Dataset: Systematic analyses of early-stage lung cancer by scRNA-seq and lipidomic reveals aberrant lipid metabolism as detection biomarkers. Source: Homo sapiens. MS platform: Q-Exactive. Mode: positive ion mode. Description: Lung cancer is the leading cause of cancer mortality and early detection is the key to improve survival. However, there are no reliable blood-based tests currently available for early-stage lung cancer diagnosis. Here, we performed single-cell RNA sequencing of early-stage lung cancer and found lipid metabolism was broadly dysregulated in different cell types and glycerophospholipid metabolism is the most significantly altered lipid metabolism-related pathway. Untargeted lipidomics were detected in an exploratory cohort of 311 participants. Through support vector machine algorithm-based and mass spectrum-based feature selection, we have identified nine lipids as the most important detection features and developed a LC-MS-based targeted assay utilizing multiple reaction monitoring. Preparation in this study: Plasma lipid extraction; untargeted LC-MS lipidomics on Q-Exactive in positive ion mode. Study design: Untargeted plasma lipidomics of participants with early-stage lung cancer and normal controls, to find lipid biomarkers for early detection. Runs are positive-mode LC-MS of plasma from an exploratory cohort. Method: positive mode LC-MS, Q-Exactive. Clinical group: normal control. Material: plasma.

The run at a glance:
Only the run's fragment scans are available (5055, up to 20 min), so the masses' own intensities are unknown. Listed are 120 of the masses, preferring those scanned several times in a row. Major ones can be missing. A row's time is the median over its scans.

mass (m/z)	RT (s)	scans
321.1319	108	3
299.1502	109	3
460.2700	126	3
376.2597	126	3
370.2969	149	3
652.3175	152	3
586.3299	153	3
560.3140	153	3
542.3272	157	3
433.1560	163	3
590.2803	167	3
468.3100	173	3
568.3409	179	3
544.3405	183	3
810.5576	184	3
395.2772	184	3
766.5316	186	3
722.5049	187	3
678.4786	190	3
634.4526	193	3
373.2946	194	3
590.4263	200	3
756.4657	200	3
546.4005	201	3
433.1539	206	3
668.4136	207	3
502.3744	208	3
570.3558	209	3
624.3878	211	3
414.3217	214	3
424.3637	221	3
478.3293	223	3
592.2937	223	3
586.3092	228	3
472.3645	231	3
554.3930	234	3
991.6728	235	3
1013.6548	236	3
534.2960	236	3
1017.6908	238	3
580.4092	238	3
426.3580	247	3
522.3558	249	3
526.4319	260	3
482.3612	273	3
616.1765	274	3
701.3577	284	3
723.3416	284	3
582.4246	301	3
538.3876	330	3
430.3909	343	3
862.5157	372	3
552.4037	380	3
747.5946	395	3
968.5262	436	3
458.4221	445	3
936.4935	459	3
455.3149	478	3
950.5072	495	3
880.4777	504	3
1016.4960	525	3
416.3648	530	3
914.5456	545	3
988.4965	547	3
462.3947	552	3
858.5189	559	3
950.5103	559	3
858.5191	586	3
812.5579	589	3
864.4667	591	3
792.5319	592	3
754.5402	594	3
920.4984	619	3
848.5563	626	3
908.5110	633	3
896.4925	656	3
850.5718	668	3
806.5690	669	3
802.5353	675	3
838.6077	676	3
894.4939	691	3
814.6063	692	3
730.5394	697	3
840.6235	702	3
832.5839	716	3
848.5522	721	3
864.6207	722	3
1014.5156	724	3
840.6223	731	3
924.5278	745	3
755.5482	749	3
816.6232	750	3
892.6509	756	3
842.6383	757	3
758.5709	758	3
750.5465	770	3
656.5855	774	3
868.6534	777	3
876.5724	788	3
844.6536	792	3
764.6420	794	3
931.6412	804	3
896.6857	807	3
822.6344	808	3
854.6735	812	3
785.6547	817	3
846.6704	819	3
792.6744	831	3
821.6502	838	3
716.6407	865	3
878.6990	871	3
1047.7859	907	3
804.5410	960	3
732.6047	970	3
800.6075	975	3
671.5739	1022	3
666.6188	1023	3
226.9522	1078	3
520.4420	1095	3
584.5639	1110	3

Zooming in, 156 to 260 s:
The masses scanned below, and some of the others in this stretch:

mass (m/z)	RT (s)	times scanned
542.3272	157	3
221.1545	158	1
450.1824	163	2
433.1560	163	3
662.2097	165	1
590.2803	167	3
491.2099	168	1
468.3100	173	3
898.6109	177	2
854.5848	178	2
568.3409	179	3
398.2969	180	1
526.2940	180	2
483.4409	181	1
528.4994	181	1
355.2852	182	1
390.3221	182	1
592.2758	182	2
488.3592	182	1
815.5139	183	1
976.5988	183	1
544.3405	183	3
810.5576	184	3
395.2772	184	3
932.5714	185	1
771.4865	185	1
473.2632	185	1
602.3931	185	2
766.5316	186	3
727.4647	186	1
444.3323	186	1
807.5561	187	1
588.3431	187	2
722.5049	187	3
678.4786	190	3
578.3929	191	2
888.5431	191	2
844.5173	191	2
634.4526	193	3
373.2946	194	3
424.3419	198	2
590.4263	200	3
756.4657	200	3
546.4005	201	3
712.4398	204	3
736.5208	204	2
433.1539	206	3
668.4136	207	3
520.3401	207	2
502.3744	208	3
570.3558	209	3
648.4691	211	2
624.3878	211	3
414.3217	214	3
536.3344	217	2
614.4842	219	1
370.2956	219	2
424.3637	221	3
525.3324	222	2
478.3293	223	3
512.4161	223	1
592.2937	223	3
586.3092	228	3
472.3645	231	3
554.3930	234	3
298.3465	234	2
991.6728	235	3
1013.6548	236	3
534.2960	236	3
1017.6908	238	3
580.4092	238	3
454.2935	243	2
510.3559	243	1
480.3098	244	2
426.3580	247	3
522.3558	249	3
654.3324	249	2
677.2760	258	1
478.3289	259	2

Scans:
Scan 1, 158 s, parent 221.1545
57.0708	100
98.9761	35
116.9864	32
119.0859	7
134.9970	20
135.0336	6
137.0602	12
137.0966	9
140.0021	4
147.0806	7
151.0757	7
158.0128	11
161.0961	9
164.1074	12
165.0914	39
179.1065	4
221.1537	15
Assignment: Fragments: 165.0914 C10H13O2+, 57.0708 C4H9+. C14H21O2+; most likely C14H20O2 as [M+H]+. No structure assigned. Confidence 0.96.
Possible structures for C14H20O2 [M+H]+ (probability): 2,6-Di-tert-butyl-1,4-benzoquinone, CC(C)(C)C1=CC(=O)C=C(C(C)(C)C)C1=O, p=34%; CC(C)(C)C1=CC(=O)C(C(C)(C)C)=CC1=O, p=11%; 3,5-Di-tert-butyl-o-benzoquinone, CC(C)(C)C1=CC(=O)C(=O)C(C(C)(C)C)=C1, p=4%; 2,6-di(butan-2-yl)cyclohexa-2,5-diene-1,4-dione, CCC(C)C1=CC(=O)C=C(C(C)CC)C1=O, p=3%; not listed, p=48%

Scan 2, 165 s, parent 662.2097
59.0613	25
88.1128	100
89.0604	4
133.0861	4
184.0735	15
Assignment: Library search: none. Formula: undetermined. Fragments with one fitting formula: 88.1128 C5H14N+, 59.0613 C2H7N2+.

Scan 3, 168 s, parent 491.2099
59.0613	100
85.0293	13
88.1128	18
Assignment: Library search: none. Formula: undetermined. Fragments with one fitting formula: 88.1128 C5H14N+, 85.0293 C4H5O2+, 59.0613 C2H7N2+.

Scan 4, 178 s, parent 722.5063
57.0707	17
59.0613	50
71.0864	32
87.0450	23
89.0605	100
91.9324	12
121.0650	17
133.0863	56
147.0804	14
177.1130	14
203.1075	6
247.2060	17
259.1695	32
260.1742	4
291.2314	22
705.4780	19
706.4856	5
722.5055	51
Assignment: Fragment formulas: 133.0863 C6H13O3+, 89.0605 C4H9O2+. Tentatively CCCCCCCCCc1ccc(OCCOCCOCCOCCOCCOCCOCCOCCOCCOCCOCCO)cc1 or a related isomer (C37H68O12, [M+NH4]+). Confidence 0.53. Likely class: Phenol ethers.
Possible structures for C37H68O12 [M+NH4]+ (probability): CCCCCCCCCc1ccc(OCCOCCOCCOCCOCCOCCOCCOCCOCCOCCOCCO)cc1, p=35%; CCCCCCC(C)(C)c1ccc(OCCOCCOCCOCCOCCOCCOCCOCCOCCOCCOCCO)cc1, p=11%; CCC(C)CCC(CC)c1ccc(OCCOCCOCCOCCOCCOCCOCCOCCOCCOCCOCCO)cc1, p=7%; not listed, p=47%

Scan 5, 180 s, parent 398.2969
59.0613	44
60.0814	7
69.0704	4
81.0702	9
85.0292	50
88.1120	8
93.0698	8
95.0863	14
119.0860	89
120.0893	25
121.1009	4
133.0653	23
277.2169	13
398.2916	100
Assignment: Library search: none. Formula: undetermined. Fragments with one fitting formula: 95.0863 C7H11+, 88.1120 C5H14N+, 85.0292 C4H5O2+, 81.0702 C6H9+, 59.0613 C2H7N2+. Commonly read as 85.0292 (the acylcarnitine marker), though other structures fit.

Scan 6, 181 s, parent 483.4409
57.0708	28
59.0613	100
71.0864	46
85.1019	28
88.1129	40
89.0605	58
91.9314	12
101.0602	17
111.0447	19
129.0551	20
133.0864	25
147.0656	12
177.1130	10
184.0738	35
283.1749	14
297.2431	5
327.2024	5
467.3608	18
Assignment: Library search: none. Formula: undetermined. Fragments with one fitting formula: 89.0605 C4H9O2+, 88.1129 C5H14N+, 71.0864 C5H11+, 59.0613 C2H7N2+, 57.0708 C4H9+. Commonly read as 89.0605 (polyethylene glycol unit), though other structures fit.

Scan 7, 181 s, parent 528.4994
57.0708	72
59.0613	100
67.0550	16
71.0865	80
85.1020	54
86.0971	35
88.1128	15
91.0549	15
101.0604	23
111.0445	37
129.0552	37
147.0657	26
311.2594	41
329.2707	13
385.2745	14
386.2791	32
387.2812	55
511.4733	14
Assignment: Fragment formulas: 111.0445 C6H7O2+, 85.1020 C6H13+, 71.0865 C5H11+, 57.0708 C4H9+. Composition C32H66NO4+; not identified further. Confidence 0.96. Likely class: Fatty Acyls.

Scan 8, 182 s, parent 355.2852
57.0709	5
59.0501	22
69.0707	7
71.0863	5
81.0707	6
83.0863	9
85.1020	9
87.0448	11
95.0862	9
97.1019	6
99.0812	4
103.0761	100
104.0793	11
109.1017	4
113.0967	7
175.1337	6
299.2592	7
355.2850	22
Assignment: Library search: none. Tentative formulas, best first: C21H39O4+ 0.66. If right, neutral C21H38O4, [M+H]+. If C21H39O4+: assigned product ions: 103.0761 C5H11O2+, 87.0448 C4H7O2+, 59.0501 C3H7O+.

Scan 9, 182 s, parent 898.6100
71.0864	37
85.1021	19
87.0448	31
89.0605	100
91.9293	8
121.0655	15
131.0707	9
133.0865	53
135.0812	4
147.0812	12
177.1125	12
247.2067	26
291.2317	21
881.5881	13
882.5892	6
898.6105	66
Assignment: Fragment formulas: 291.2317 C19H31O2+, 247.2067 C17H27O+, 133.0865 C6H13O3+, 89.0605 C4H9O2+, 87.0448 C4H7O2+, 71.0864 C5H11+. Tentatively CCCCCCCCCc1ccc(OCCOCCOCCOCCOCCOCCOCCOCCOCCOCCOCCOCCOCCOCCOCCO)cc1 or a related isomer (C45H84O16, [M+NH4]+). Confidence 0.52.
Possible structures for C45H84O16 [M+NH4]+ (probability): CCCCCCCCCc1ccc(OCCOCCOCCOCCOCCOCCOCCOCCOCCOCCOCCOCCOCCOCCOCCO)cc1, p=39%; CCC(C)CCC(CC)c1ccc(OCCOCCOCCOCCOCCOCCOCCOCCOCCOCCOCCOCCOCCOCCOCCO)cc1, p=4%; not listed, p=57%

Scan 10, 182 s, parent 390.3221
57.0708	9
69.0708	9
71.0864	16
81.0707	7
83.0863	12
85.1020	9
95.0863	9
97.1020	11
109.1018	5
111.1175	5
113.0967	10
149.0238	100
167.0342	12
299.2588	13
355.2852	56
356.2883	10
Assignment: Assigned product ions: 355.2852 C21H39O4+, 299.2588 C18H35O3+, 113.0967 C7H13O+, 97.1020 C7H13+, 83.0863 C6H11+, 71.0864 C5H11+. C21H44NO5+; most likely C21H40O5 as [M+NH4]+. No structure assigned.

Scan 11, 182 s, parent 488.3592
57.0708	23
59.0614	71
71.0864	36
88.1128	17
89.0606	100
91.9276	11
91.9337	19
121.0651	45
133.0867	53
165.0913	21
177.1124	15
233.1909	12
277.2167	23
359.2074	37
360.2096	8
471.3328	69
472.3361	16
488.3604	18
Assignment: Assigned product ions: 471.3328 C26H47O7+, 359.2074 C18H31O7+, 165.0913 C10H13O2+, 121.0651 C8H9O+, 71.0864 C5H11+, 57.0708 C4H9+. Likely CC(C)(C)CC(C)(C)c1ccc(OCCOCCOCCOCCOCCOCCO)cc1 (C26H46O7, [M+NH4]+). Confidence 0.76. Likely class: Benzene and substituted derivatives.
Possible structures for C26H46O7 [M+NH4]+ (probability): CC(C)(C)CC(C)(C)c1ccc(OCCOCCOCCOCCOCCOCCO)cc1, p=76%; not listed, p=24%

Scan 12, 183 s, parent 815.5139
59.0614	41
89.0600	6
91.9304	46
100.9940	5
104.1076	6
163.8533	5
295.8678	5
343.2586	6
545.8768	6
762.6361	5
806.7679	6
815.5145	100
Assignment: Composition C41H76NaO14+; not identified further. This ion alone may not settle the call.

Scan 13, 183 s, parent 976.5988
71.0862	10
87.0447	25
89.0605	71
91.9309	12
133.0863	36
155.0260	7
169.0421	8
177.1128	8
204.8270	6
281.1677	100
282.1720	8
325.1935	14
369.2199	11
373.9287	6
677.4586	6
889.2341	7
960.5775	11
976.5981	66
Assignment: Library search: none. Formula: undetermined. Fragments with one fitting formula: 89.0605 C4H9O2+, 87.0447 C4H7O2+, 71.0862 C5H11+. Commonly read as 89.0605 (polyethylene glycol unit), though other structures fit.

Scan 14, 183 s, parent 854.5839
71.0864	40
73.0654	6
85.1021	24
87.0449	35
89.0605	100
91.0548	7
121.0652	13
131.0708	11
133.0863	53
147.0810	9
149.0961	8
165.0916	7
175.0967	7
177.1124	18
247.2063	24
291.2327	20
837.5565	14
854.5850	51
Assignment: Fragments: 133.0863 C6H13O3+, 89.0605 C4H9O2+. Tentatively CCCCCCCCCc1ccc(OCCOCCOCCOCCOCCOCCOCCOCCOCCOCCOCCOCCOCCOCCO)cc1 or a related isomer (C43H80O15, [M+NH4]+). Confidence 0.52.
Possible structures for C43H80O15 [M+NH4]+ (probability): CCCCCCCCCc1ccc(OCCOCCOCCOCCOCCOCCOCCOCCOCCOCCOCCOCCOCCOCCO)cc1, p=33%; CCC(C)CCC(CC)c1ccc(OCCOCCOCCOCCOCCOCCOCCOCCOCCOCCOCCOCCOCCOCCO)cc1, p=6%; CCCCCCC(C)(C)c1ccc(OCCOCCOCCOCCOCCOCCOCCOCCOCCOCCOCCOCCOCCOCCO)cc1, p=4%; not listed, p=57%

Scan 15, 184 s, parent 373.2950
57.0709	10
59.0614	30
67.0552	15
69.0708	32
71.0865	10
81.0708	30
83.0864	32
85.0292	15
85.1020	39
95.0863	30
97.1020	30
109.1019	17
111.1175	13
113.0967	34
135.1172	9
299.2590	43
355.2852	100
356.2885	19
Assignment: Assigned product ions: 355.2852 C21H39O4+, 299.2590 C18H35O3+, 113.0967 C7H13O+, 85.1020 C6H13+. A weak lead: MG 18:1;O, C21H40O5, [M+H]+. Confidence 0.76.

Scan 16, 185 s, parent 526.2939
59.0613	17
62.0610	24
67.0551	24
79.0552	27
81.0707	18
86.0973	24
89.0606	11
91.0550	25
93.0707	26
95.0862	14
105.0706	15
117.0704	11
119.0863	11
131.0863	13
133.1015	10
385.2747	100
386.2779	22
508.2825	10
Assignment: Fragments: 93.0707 C7H9+, 91.0550 C7H7+, 79.0552 C6H7+. Composition C27H45NO7P+; not identified further. Confidence 1.00. Likely class: Glycerophospholipids.

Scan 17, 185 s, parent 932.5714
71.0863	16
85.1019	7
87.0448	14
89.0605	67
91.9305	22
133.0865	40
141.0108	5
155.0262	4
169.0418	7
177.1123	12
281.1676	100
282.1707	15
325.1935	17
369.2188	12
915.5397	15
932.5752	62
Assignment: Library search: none. Formula: undetermined. Fragments with one fitting formula: 89.0605 C4H9O2+, 87.0448 C4H7O2+, 85.1019 C6H13+, 71.0863 C5H11+. Commonly read as 89.0605 (polyethylene glycol unit), though other structures fit.

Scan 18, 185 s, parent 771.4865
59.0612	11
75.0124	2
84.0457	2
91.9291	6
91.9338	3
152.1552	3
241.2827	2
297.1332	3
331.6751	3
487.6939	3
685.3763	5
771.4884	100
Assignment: Composition C39H72NaO13+; not identified further. This ion alone may not settle the call.

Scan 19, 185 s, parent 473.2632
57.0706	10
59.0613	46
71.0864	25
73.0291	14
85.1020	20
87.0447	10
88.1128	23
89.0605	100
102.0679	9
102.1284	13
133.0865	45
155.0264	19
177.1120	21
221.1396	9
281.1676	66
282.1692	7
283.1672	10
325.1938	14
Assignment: Composition C22H43NaO7P+; not identified further. This ion alone may not settle the call. Confidence 0.98.

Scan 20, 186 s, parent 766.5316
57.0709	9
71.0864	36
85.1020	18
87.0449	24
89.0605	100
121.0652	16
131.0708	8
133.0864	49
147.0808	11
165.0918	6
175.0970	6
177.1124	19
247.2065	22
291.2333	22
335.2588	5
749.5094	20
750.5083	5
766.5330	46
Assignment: Tentatively CCCCCCCCCc1ccc(OCCOCCOCCOCCOCCOCCOCCOCCOCCOCCOCCOCCO)cc1 or a related isomer (C39H72O13, [M+NH4]+). Confidence 0.52.
Possible structures for C39H72O13 [M+NH4]+ (probability): CCCCCCCCCc1ccc(OCCOCCOCCOCCOCCOCCOCCOCCOCCOCCOCCOCCO)cc1, p=33%; CCCCCCC(C)(C)c1ccc(OCCOCCOCCOCCOCCOCCOCCOCCOCCOCCOCCOCCO)cc1, p=4%; not listed, p=63%

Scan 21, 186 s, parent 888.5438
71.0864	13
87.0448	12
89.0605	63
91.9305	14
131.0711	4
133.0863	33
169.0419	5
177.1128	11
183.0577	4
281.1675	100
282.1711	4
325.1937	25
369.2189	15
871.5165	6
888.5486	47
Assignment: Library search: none. Formula: undetermined. Fragments with one fitting formula: 89.0605 C4H9O2+, 87.0448 C4H7O2+, 71.0864 C5H11+. Commonly read as 89.0605 (polyethylene glycol unit), though other structures fit.

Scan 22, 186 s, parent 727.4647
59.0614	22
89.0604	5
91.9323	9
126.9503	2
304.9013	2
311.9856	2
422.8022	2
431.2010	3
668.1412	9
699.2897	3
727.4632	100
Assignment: Comes out with scan 4, and together they fit one molecule, C37H68O12, as [M+NH4]+ there and [M+Na]+ here. The ion is then C37H68NaO12+.

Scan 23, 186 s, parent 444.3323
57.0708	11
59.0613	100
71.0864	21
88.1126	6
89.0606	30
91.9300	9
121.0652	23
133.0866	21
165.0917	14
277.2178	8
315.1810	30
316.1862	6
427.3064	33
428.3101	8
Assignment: Composition C24H46NO6+; not identified further. Confidence 1.00. Likely class: Benzene and substituted derivatives.

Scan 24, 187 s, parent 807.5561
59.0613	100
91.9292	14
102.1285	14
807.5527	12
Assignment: Tentative composition C41H79N2O13+. This ion alone may not settle the call. Confidence 0.56.

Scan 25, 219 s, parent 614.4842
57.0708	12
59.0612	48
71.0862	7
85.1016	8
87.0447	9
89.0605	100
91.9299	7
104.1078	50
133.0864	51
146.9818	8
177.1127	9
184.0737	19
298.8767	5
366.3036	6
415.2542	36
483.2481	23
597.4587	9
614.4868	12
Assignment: Assigned ions: 597.4587 C31H65O10+, 415.2542 C18H39O10+, 177.1127 C8H17O4+, 133.0864 C6H13O3+, 89.0605 C4H9O2+, 57.0708 C4H9+. Composition C31H68NO10+; not identified further. Confidence 0.93. Likely class: Organooxygen compounds.

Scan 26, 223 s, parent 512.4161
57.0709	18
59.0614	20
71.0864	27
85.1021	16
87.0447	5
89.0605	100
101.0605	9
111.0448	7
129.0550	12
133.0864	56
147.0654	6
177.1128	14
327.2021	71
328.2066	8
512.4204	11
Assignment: Assigned ions: 327.2021 C14H31O8+, 89.0605 C4H9O2+. C26H58NO8+; most likely C26H54O8 as [M+NH4]+. No structure assigned. Confidence 0.91. Likely class: Organooxygen compounds.

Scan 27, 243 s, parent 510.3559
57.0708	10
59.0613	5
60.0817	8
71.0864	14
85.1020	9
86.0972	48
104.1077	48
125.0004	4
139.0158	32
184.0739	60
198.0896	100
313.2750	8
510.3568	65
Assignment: Fragments: 198.0896 C6H17NO4P+, 184.0739 C5H15NO4P+, 104.1077 C5H14NO+, 86.0972 C5H12N+. [M+H]+ of LPC 17:0, C25H52NO7P (rule-based lipid annotation). The spectrum gives chain length, not branching or attachment site.

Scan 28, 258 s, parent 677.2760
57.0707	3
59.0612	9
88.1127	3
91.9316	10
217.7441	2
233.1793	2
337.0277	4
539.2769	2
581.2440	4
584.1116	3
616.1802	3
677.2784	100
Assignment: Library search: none. Formula: undetermined. Fragments with one fitting formula: 88.1127 C5H14N+, 59.0612 C2H7N2+, 57.0707 C4H9+.

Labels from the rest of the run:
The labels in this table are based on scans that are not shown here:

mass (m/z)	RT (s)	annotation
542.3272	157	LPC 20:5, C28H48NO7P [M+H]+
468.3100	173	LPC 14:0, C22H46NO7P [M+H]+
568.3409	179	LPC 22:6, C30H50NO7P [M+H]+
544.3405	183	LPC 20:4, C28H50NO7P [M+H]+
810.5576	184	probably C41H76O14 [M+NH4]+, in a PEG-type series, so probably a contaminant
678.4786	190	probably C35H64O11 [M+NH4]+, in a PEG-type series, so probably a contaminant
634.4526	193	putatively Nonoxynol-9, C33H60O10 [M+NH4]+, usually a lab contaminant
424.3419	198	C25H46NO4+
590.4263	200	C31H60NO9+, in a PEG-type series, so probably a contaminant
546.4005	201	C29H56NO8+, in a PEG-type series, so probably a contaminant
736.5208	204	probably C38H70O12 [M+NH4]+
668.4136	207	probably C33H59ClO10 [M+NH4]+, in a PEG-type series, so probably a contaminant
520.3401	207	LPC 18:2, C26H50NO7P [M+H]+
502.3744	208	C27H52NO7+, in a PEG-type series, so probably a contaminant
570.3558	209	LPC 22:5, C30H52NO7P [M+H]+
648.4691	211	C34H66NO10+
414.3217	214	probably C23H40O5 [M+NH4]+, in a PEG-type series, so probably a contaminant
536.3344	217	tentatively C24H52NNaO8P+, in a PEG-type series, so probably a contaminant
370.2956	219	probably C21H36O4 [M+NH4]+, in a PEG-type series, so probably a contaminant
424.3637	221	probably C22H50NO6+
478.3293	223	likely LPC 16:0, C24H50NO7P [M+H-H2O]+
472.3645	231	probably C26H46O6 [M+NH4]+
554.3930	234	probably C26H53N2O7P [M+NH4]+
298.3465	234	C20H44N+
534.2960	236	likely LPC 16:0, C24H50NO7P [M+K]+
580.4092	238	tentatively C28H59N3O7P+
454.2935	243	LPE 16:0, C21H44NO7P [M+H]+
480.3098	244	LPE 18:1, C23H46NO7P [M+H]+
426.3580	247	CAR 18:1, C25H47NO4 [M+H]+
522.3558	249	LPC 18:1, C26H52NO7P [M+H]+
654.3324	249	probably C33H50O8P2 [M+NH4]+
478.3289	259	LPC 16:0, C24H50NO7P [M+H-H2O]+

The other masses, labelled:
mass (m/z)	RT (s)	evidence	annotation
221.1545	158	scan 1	probably C14H20O2 [M+H]+
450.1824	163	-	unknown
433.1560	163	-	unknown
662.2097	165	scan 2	unknown
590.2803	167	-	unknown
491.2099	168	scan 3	unknown
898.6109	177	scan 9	tentatively CCCCCCCCCc1ccc(OCCOCCOCCOCCOCCOCCOCCOCCOCCOCCOCCOCCOCCOCCOCCO)cc1 or an isomer, C45H84O16 [M+NH4]+, usually a lab contaminant
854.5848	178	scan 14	tentatively CCCCCCCCCc1ccc(OCCOCCOCCOCCOCCOCCOCCOCCOCCOCCOCCOCCOCCOCCO)cc1 or an isomer, C43H80O15 [M+NH4]+, usually a lab contaminant
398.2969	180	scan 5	unknown
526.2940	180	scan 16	C27H45NO7P+
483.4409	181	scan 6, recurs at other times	unknown (perhaps background, or a peak's tail)
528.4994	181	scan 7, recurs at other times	C32H66NO4+ (perhaps background, or a peak's tail)
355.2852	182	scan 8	unknown
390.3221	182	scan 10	probably C21H40O5 [M+NH4]+
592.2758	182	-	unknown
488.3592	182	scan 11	likely CC(C)(C)CC(C)(C)c1ccc(OCCOCCOCCOCCOCCOCCO)cc1, C26H46O7 [M+NH4]+, usually a lab contaminant
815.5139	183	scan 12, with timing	probably [M+Na]+ of the molecule that gives 810.5576 (C41H76O14), in a PEG-type series, so probably a contaminant
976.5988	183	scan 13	unknown
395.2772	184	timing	probably [M+Na]+ of the molecule that gives 390.3221 (C21H40O5)
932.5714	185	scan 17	unknown
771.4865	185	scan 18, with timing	probably [M+Na]+ of the molecule that gives 766.5316 (C39H72O13), usually a lab contaminant
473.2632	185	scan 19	probably C22H43NaO7P+
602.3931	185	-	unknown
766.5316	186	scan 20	tentatively CCCCCCCCCc1ccc(OCCOCCOCCOCCOCCOCCOCCOCCOCCOCCOCCOCCO)cc1 or an isomer, C39H72O13 [M+NH4]+, usually a lab contaminant
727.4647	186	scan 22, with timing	probably [M+Na]+ of the molecule that gives 722.5049 (C37H68O12), usually a lab contaminant
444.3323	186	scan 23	C24H46NO6+
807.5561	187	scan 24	tentatively C41H79N2O13+
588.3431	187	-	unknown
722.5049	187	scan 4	tentatively CCCCCCCCCc1ccc(OCCOCCOCCOCCOCCOCCOCCOCCOCCOCCOCCO)cc1 or an isomer, C37H68O12 [M+NH4]+, usually a lab contaminant
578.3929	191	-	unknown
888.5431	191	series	likely an ethoxylated polymer, one of a series 44.026 Da apart in neutral mass
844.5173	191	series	likely an ethoxylated polymer, one of a series 44.026 Da apart in neutral mass
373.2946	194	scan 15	tentatively MG 18:1;O, C21H40O5 [M+H]+
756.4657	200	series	likely an ethoxylated polymer, one of a series 44.026 Da apart in neutral mass
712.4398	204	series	likely an ethoxylated polymer, one of a series 44.026 Da apart in neutral mass
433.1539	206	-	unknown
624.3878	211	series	likely an ethoxylated polymer, one of a series 44.026 Da apart in neutral mass
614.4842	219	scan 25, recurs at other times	C31H68NO10+ (perhaps background, or a peak's tail)
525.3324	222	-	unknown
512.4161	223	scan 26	probably C26H54O8 [M+NH4]+
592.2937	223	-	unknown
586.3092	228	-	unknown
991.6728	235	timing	probably [2M+H]+ of the molecule that gives 534.2960 (likely LPC 16:0)
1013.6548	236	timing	probably [2M+Na]+ of the molecule that gives 534.2960 (likely LPC 16:0)
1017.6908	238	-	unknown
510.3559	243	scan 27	LPC 17:0, C25H52NO7P [M+H]+
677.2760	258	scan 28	unknown

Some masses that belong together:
- At 182 s, 2 masses probably come from one molecule, C21H40O5: 390.3221 [M+NH4]+ and 395.2772 [M+Na]+.
- At 184 s, 2 masses probably come from one molecule, C41H76O14, in a PEG-type series, so probably a contaminant: 810.5576 [M+NH4]+ and 815.5139 [M+Na]+.
- At 186 s, 2 masses probably come from one molecule, tentatively CCCCCCCCCc1ccc(OCCOCCOCCOCCOCCOCCOCCOCCOCCOCCOCCOCCO)cc1 or an isomer (C39H72O13), usually a lab contaminant: 766.5316 [M+NH4]+ and 771.4865 [M+Na]+.
- At 187 s, 2 masses probably come from one molecule, tentatively CCCCCCCCCc1ccc(OCCOCCOCCOCCOCCOCCOCCOCCOCCOCCOCCO)cc1 or an isomer (C37H68O12), usually a lab contaminant: 722.5049 [M+NH4]+ and 727.4647 [M+Na]+.
- At 236 s, 3 masses probably come from one molecule, likely LPC 16:0 (C24H50NO7P): 534.2960 [M+K]+, 991.6728 [2M+H]+ and 1013.6548 [2M+Na]+.